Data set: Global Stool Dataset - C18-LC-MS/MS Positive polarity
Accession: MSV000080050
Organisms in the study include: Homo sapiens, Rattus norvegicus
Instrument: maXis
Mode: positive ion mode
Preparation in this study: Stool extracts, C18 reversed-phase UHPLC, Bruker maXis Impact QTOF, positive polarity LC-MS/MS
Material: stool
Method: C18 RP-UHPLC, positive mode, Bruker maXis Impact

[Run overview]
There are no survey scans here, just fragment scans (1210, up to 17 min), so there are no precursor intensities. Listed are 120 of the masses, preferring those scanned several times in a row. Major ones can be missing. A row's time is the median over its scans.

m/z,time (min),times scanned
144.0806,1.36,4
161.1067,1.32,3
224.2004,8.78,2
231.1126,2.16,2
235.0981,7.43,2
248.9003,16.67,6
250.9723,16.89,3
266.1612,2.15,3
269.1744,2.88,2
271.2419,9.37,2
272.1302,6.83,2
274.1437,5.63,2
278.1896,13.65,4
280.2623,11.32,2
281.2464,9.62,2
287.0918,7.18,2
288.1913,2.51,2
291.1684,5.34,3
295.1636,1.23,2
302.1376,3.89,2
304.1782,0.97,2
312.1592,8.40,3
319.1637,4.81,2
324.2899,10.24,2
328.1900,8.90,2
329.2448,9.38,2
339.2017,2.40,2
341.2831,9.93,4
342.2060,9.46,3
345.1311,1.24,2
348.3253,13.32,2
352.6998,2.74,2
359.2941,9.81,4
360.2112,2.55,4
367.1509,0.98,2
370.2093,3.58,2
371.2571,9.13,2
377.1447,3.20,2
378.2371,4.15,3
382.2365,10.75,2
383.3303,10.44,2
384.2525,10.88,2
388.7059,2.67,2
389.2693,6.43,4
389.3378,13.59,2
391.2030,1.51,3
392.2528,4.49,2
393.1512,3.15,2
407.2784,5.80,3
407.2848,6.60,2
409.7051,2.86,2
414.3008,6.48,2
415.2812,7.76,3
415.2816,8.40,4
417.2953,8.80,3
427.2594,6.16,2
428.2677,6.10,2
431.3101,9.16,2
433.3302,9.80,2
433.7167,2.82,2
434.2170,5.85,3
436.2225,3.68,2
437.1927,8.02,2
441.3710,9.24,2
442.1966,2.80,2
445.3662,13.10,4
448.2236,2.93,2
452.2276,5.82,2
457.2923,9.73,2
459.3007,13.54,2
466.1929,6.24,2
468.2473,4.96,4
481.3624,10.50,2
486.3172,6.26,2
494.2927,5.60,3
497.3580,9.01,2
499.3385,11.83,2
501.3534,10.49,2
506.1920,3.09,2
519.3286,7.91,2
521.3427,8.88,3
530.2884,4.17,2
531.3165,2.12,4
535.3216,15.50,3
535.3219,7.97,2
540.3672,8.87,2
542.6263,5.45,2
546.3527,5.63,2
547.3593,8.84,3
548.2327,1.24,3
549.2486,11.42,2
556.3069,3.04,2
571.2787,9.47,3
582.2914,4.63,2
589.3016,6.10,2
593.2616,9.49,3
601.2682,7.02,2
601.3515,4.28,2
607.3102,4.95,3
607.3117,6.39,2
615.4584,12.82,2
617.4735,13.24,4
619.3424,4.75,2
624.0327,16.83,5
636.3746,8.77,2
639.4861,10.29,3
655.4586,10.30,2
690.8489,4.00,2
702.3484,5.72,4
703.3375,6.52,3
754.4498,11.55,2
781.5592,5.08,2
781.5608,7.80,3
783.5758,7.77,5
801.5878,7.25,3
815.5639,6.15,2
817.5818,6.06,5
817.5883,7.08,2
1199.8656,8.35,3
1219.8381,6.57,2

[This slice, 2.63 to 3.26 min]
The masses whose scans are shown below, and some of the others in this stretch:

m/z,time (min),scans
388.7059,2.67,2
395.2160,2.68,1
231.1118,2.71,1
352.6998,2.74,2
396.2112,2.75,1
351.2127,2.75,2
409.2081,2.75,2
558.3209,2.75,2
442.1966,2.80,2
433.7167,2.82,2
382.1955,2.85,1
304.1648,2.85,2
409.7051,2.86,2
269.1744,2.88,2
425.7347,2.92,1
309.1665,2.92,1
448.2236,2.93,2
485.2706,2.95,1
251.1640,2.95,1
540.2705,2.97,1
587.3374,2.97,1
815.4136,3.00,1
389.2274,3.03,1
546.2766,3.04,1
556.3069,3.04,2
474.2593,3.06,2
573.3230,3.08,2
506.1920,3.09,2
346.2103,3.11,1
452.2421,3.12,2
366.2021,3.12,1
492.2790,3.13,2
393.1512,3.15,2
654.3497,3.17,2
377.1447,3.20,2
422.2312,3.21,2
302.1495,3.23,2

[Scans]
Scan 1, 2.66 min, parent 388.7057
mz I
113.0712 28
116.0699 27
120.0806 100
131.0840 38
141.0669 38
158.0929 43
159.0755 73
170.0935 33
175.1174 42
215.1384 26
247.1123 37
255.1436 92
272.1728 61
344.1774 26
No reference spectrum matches. Formula: undetermined. Small ions: 116.0699 C5H10NO2+, 113.0712 C5H9N2O+.

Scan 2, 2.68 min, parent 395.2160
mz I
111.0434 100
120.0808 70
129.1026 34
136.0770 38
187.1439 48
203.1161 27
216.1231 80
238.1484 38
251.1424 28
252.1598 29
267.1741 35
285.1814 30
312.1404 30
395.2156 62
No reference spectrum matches. Ranked ion formulas (unconfirmed): C20H31N2O6+, score 0.12. Small ions: 120.0808 C8H10N+. Often a marker: 120.0808 (phenylalanine immonium); isomers are possible.

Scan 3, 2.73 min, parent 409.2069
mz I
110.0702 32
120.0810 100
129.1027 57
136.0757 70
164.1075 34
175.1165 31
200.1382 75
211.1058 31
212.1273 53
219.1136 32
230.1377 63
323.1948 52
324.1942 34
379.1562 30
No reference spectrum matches. Formula: undetermined. Small ions: 120.0810 C8H10N+. Often a marker: 120.0810 (phenylalanine immonium); isomers are possible.

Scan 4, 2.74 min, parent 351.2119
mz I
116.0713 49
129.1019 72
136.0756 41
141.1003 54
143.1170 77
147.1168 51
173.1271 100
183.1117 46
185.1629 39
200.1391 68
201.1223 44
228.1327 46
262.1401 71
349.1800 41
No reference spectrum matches. Formula: undetermined. Small ions: 147.1168 C11H15+, 116.0713 C5H10NO2+.

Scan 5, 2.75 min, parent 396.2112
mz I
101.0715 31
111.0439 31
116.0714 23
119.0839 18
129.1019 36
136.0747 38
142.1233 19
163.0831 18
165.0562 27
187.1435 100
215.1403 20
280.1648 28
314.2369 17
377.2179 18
C19H30N3O6+; most likely C19H29N3O6 as [M+H]+. No structure assigned. (p = 0.83). Class: Polypeptides. This scan alone may not settle the call.
Peaks: 101.0715 C4H9N2O+ | 111.0439 C6H7O2+ | 116.0714 C5H10NO2+ | 119.0839 C9H11+ | 129.1019 C6H13N2O+ | 136.0747 C8H10NO+ | 142.1233 C8H16NO+ | 187.1435 C9H19N2O2+ | 280.1648 C14H22N3O3+
Structure candidates for C19H29N3O6 [M+H]+, most likely first: Thr-Ile-Tyr, CCC(C)C(NC(=O)C(N)C(C)O)C(=O)NC(Cc1ccc(O)cc1)C(=O)O: 0.06 | Thr-Leu-Tyr, CC(C)CC(NC(=O)C(N)C(C)O)C(=O)NC(Cc1ccc(O)cc1)C(=O)O: 0.06 | something else: 0.88

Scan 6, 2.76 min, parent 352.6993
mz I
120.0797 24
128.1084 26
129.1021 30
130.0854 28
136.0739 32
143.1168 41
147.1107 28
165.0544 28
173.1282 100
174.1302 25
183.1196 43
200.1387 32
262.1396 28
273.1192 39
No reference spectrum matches. Formula: undetermined. Small ions: 147.1107 C6H15N2O2+, 128.1084 C7H14NO+.

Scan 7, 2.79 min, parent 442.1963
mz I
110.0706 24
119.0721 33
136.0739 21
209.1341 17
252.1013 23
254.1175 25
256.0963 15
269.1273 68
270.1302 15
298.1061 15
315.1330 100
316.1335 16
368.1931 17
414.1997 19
Tentative composition C23H28N3O6+. This scan alone may not settle the call. (p = 0.69).
Peaks: 110.0706 C5H8N3+ | 136.0739 C8H10NO+ | 209.1341 C16H17+ | 252.1013 C16H14NO2+ | 254.1175 C16H16NO2+ | 256.0963 C15H14NO3+ | 269.1273 C16H17N2O2+ | 298.1061 C17H16NO4+ | 315.1330 C17H19N2O4+ | 414.1997 C22H28N3O5+ loss of CO

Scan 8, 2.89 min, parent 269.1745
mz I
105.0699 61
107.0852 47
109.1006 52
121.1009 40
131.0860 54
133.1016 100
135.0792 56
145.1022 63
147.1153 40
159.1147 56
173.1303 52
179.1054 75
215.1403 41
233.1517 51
The ion is C15H25O4+. (p = 1.00). Class: Prenol lipids.
Peaks: 105.0699 C8H9+ | 107.0852 C8H11+ | 109.1006 C8H13+ | 121.1009 C9H13+ | 131.0860 C10H11+ | 133.1016 C10H13+ | 135.0792 C9H11O+ | 145.1022 C11H13+ | 147.1153 C11H15+ | 159.1147 C12H15+ | 173.1303 C13H17+ | 179.1054 C11H15O2+ loss of C4H10O2 | 215.1403 C15H19O+ loss of 3 H2O | 233.1517 C15H21O2+ loss of 2 H2O

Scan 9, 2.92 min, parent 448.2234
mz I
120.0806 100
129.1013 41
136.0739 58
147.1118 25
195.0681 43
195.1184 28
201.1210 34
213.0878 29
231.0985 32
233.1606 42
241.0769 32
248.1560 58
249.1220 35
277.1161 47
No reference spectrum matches. Formula: undetermined.

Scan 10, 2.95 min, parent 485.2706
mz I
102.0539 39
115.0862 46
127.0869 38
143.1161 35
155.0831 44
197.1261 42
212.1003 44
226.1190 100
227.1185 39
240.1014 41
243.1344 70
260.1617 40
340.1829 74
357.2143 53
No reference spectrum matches. Formula: undetermined. Small ions: 115.0862 C5H11N2O+, 102.0539 C4H8NO2+.

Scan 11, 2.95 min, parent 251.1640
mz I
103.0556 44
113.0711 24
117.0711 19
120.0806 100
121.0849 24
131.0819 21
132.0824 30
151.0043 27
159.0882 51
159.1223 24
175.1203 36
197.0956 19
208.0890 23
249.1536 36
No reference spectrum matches. Formula: undetermined.

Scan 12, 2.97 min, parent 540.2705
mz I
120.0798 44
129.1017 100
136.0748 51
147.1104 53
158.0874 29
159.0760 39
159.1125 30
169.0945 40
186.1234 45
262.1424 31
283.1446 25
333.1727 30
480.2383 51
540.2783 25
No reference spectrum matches. Formula: undetermined.

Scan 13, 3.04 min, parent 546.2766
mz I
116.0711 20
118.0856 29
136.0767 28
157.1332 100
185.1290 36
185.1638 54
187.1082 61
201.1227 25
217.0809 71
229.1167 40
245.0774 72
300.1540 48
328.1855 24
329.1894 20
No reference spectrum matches. Formula: undetermined. Small ions: 118.0856 C5H12NO2+, 116.0711 C5H10NO2+.

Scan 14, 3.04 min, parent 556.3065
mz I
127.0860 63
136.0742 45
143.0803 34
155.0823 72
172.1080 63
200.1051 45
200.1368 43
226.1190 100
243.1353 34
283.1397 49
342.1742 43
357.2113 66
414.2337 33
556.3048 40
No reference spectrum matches. Formula: undetermined.

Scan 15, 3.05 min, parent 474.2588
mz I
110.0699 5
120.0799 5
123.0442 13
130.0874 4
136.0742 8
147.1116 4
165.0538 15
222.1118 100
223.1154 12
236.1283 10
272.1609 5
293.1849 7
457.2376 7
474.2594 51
Tentatively Di-dihydrocaffeoyl spermidine, O=C(CCc1ccc(O)c(O)c1)NCCCCNCCCNC(=O)CCc1ccc(O)c(O)c1 or a related isomer (C25H35N3O6, [M+H]+). This scan alone may not settle the call. (p = 0.57).
Peaks: 110.0699 C5H8N3+ | 120.0799 C8H10N+ | 123.0442 C7H7O2+ | 136.0742 C8H10NO+ | 147.1116 C6H15N2O2+ | 165.0538 C9H9O3+ | 222.1118 C12H16NO3+ | 236.1283 C13H18NO3+ | 293.1849 C16H25N2O3+ | 474.2594 C25H36N3O6+ (precursor)
Structure candidates for C25H35N3O6 [M+H]+, most likely first: Di-dihydrocaffeoyl spermidine, O=C(CCc1ccc(O)c(O)c1)NCCCCNCCCNC(=O)CCc1ccc(O)c(O)c1: 0.16 | something else: 0.84

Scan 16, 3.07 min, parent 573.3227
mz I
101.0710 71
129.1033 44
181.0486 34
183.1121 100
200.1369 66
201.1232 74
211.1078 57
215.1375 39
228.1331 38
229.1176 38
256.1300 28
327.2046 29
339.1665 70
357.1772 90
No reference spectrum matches. Formula: undetermined. Small ions: 129.1033 C6H13N2O+, 101.0710 C4H9N2O+.

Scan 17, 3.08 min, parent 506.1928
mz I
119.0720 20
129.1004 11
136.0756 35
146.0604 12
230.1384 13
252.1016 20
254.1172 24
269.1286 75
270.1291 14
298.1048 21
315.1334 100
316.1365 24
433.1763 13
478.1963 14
C27H28N3O7+; most likely C27H27N3O7 as [M+H]+. No structure assigned. (p = 0.95). Class: Carboxylic acids and derivatives.
Peaks: 129.1004 C6H13N2O+ | 136.0756 C8H10NO+ | 146.0604 C9H8NO+ | 230.1384 C11H20NO4+ | 252.1016 C16H14NO2+ | 254.1172 C16H16NO2+ | 269.1286 C16H17N2O2+ | 315.1334 C17H19N2O4+ | 433.1763 C25H25N2O5+ loss of C2H3NO2 | 478.1963 C26H28N3O6+ loss of CO
Structure candidates for C27H27N3O7 [M+H]+, most likely first: NC1Cc2ccc(O)c(c2)Oc2ccc(cc2)CC(C(=O)O)NC(=O)C(Cc2ccc(O)cc2)NC1=O (in silico): 0.14 | NC1Cc2ccc(cc2)Oc2cc(ccc2O)CC(C(=O)O)N=C(O)C(Cc2ccc(O)cc2)N=C1O (in silico): 0.03 | something else: 0.83

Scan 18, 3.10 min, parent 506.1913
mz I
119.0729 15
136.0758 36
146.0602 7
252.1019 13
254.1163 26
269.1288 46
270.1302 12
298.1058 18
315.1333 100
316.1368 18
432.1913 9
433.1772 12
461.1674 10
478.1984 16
C27H28N3O7+; most likely C27H27N3O7 as [M+H]+. No structure assigned. (p = 0.97).
Peaks: 136.0758 C8H10NO+ | 146.0602 C9H8NO+ | 252.1019 C16H14NO2+ | 254.1163 C16H16NO2+ | 298.1058 C17H16NO4+ | 315.1333 C17H19N2O4+ | 432.1913 C25H26N3O4+ loss of C2H2O3 | 433.1772 C25H25N2O5+ loss of C2H3NO2 | 461.1674 C26H25N2O6+ loss of CH3NO | 478.1984 C26H28N3O6+ loss of CO
Structure candidates for C27H27N3O7 [M+H]+, most likely first: NC1Cc2ccc(O)c(c2)Oc2ccc(cc2)CC(C(=O)O)NC(=O)C(Cc2ccc(O)cc2)NC1=O (in silico): 0.14 | NC1Cc2ccc(cc2)Oc2cc(ccc2O)CC(C(=O)O)N=C(O)C(Cc2ccc(O)cc2)N=C1O (in silico): 0.03 | something else: 0.83

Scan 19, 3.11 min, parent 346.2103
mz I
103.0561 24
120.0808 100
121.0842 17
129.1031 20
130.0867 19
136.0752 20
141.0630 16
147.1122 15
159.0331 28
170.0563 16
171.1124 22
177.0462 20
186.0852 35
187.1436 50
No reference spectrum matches. Formula: undetermined. Small ions: 120.0808 C8H10N+. Often a marker: 120.0808 (phenylalanine immonium); isomers are possible.

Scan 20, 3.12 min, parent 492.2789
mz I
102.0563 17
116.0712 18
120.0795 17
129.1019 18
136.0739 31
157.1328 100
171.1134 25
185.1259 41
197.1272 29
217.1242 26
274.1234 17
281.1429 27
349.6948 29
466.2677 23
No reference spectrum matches. Formula: undetermined. Small ions: 116.0712 C5H10NO2+, 102.0563 C4H8NO2+.

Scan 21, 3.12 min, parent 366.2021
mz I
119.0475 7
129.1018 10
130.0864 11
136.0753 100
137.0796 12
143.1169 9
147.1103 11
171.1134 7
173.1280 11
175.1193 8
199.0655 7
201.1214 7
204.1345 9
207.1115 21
C18H28N3O5+; most likely C18H27N3O5 as [M+H]+. No structure assigned. (p = 0.80).
Peaks: 129.1018 C6H13N2O+ | 130.0864 C6H12NO2+ | 136.0753 C8H10NO+ | 143.1169 C7H15N2O+ | 171.1134 C8H15N2O2+ | 173.1280 C8H17N2O2+ | 201.1214 C9H17N2O3+ | 204.1345 C8H18N3O3+ | 207.1115 C11H15N2O2+
Structure candidates for C18H27N3O5 [M+H]+, most likely first: Tyr-Ala-Leu, CC(C)CC(NC(=O)C(C)NC(=O)C(N)Cc1ccc(O)cc1)C(=O)O: 0.12 | Ala-Tyr-Leu, CC(C)CC(NC(=O)C(Cc1ccc(O)cc1)NC(=O)C(C)N)C(=O)O: 0.07 | Ala-Tyr-Ile, CCC(C)C(NC(=O)C(Cc1ccc(O)cc1)NC(=O)C(C)N)C(=O)O: 0.04 | Tyr-Ala-Ile, CCC(C)C(NC(=O)C(C)NC(=O)C(N)Cc1ccc(O)cc1)C(=O)O: 0.04 | Tyr-Leu-Ala, CC(C)CC(NC(=O)C(N)Cc1ccc(O)cc1)C(=O)NC(C)C(=O)O: 0.03 | something else: 0.70

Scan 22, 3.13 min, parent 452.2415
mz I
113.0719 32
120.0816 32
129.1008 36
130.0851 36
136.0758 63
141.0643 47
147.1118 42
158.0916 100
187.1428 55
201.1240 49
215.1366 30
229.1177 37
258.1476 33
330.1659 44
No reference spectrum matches. Formula: undetermined. Small ions: 113.0719 C5H9N2O+.

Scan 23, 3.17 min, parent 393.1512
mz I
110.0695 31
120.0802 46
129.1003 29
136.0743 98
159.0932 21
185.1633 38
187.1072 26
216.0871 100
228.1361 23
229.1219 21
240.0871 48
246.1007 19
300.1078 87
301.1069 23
Tentative composition C16H21N6O6+. This scan alone may not settle the call. (p = 0.72).
Peaks: 110.0695 C5H8N3+ | 120.0802 C8H10N+ | 136.0743 C8H10NO+ | 187.1072 C8H15N2O3+ | 300.1078 C14H14N5O3+ loss of C2H7NO3
Structure candidates for C16H20N6O6 [M+H]+, most likely first: COC(=O)NC(C(=O)OC)C(O)Cc1c(C)nc2n(C)c3nc[nH]c3c(=O)n12: 0.25 | something else: 0.75

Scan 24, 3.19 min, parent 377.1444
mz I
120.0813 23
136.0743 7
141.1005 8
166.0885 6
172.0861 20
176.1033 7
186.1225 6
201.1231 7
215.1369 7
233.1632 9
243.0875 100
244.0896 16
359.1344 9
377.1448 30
Likely Riboflavin, Cc1cc2nc3c(=O)[nH]c(=O)nc-3n(CC(O)C(O)C(O)CO)c2cc1C (C17H20N4O6, [M+H]+). (p = 0.77). Class: Pteridines and derivatives.
Peaks: 120.0813 C8H10N+ | 136.0743 C8H10NO+ | 141.1005 C7H13N2O+ | 172.0861 C10H10N3+ | 176.1033 C6H14N3O3+ | 186.1225 C8H16N3O2+ | 201.1231 C9H17N2O3+ | 233.1632 C14H21N2O+ | 359.1344 C17H19N4O5+ loss of H2O | 377.1448 C17H21N4O6+ (precursor)
Structure candidates for C17H20N4O6 [M+H]+, most likely first: Riboflavin, Cc1cc2nc3c(=O)[nH]c(=O)nc-3n(CC(O)C(O)C(O)CO)c2cc1C: 0.77 | Cc1cc2nc(-c3nnco3)c(=O)n(CC(O)C(O)C(O)CO)c2cc1C: 0.05 | Cc1cc2nc3[nH]c(=O)n(CC(O)C(O)C(O)CO)c(=O)c3nc2cc1C: 0.05 | Cc1cccc2c1nc1c(=O)n(C)c(=O)nc-1n2CC(O)C(O)C(O)CO: 0.05 | something else: 0.08

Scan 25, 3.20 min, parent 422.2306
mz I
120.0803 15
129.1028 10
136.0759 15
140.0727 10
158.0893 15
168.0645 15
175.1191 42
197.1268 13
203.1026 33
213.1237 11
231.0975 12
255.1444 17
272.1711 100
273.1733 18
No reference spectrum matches. Formula: undetermined.

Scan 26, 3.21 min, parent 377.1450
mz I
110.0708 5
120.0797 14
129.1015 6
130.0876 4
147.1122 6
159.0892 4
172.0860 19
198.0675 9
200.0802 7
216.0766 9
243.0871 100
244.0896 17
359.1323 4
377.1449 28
Best structure, with high confidence: Riboflavin, Cc1cc2nc3c(=O)[nH]c(=O)nc-3n(CC(O)C(O)C(O)CO)c2cc1C (C17H20N4O6, [M+H]+). (p = 0.90). Class: Pteridines and derivatives.
Peaks: 110.0708 C5H8N3+ | 120.0797 C8H10N+ | 129.1015 C6H13N2O+ | 130.0876 C6H12NO2+ | 147.1122 C6H15N2O2+ | 172.0860 C10H10N3+ | 200.0802 C11H10N3O+ | 216.0766 C11H10N3O2+ | 359.1323 C17H19N4O5+ loss of H2O | 377.1449 C17H21N4O6+ (precursor)
Structure candidates for C17H20N4O6 [M+H]+, most likely first: Riboflavin, Cc1cc2nc3c(=O)[nH]c(=O)nc-3n(CC(O)C(O)C(O)CO)c2cc1C: 0.90 | something else: 0.10

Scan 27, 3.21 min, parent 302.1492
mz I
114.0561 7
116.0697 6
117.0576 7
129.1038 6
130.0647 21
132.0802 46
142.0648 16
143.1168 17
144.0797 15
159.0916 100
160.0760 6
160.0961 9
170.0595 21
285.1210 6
[M+H]+ of C16H19N3O3; probably trp-pro, NC(Cc1c[nH]c2ccccc12)C(=O)N1CCCC1C(=O)O or a near isomer. (p = 0.80).
Peaks: 114.0561 C5H8NO2+ | 116.0697 C5H10NO2+ | 130.0647 C9H8N+ | 132.0802 C9H10N+ | 142.0648 C10H8N+ | 143.1168 C7H15N2O+ | 144.0797 C10H10N+ | 159.0916 C10H11N2+ | 160.0760 C10H10NO+ | 170.0595 C11H8NO+ | 285.1210 C16H17N2O3+ loss of NH3

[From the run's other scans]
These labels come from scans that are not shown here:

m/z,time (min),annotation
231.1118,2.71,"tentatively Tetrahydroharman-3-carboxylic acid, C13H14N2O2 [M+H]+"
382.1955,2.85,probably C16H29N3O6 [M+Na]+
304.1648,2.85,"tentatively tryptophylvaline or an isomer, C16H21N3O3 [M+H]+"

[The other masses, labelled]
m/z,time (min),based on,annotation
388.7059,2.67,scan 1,no label
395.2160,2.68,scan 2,no label
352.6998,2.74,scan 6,no label
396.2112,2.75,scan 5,probably C19H29N3O6 [M+H]+
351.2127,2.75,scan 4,no label
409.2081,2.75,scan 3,no label
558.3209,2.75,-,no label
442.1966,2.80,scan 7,tentatively C23H28N3O6+
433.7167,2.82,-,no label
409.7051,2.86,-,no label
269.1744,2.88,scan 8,C15H25O4+
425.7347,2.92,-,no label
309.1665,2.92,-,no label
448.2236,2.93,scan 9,no label
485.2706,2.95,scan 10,no label
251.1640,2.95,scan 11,no label
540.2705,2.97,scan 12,no label
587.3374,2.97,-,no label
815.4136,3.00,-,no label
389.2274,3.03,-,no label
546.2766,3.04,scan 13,no label
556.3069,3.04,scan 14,no label
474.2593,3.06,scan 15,"tentatively Di-dihydrocaffeoyl spermidine or an isomer, C25H35N3O6 [M+H]+"
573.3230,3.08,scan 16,no label
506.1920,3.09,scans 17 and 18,probably C27H27N3O7 [M+H]+
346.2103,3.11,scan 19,no label
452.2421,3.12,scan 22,no label
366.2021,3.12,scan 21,probably C18H27N3O5 [M+H]+
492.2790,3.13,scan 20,no label
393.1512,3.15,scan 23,tentatively C16H21N6O6+
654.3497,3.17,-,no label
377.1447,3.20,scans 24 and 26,"likely Riboflavin, C17H20N4O6 [M+H]+"
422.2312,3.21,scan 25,no label
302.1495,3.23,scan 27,"likely trp-pro or an isomer, C16H19N3O3 [M+H]+"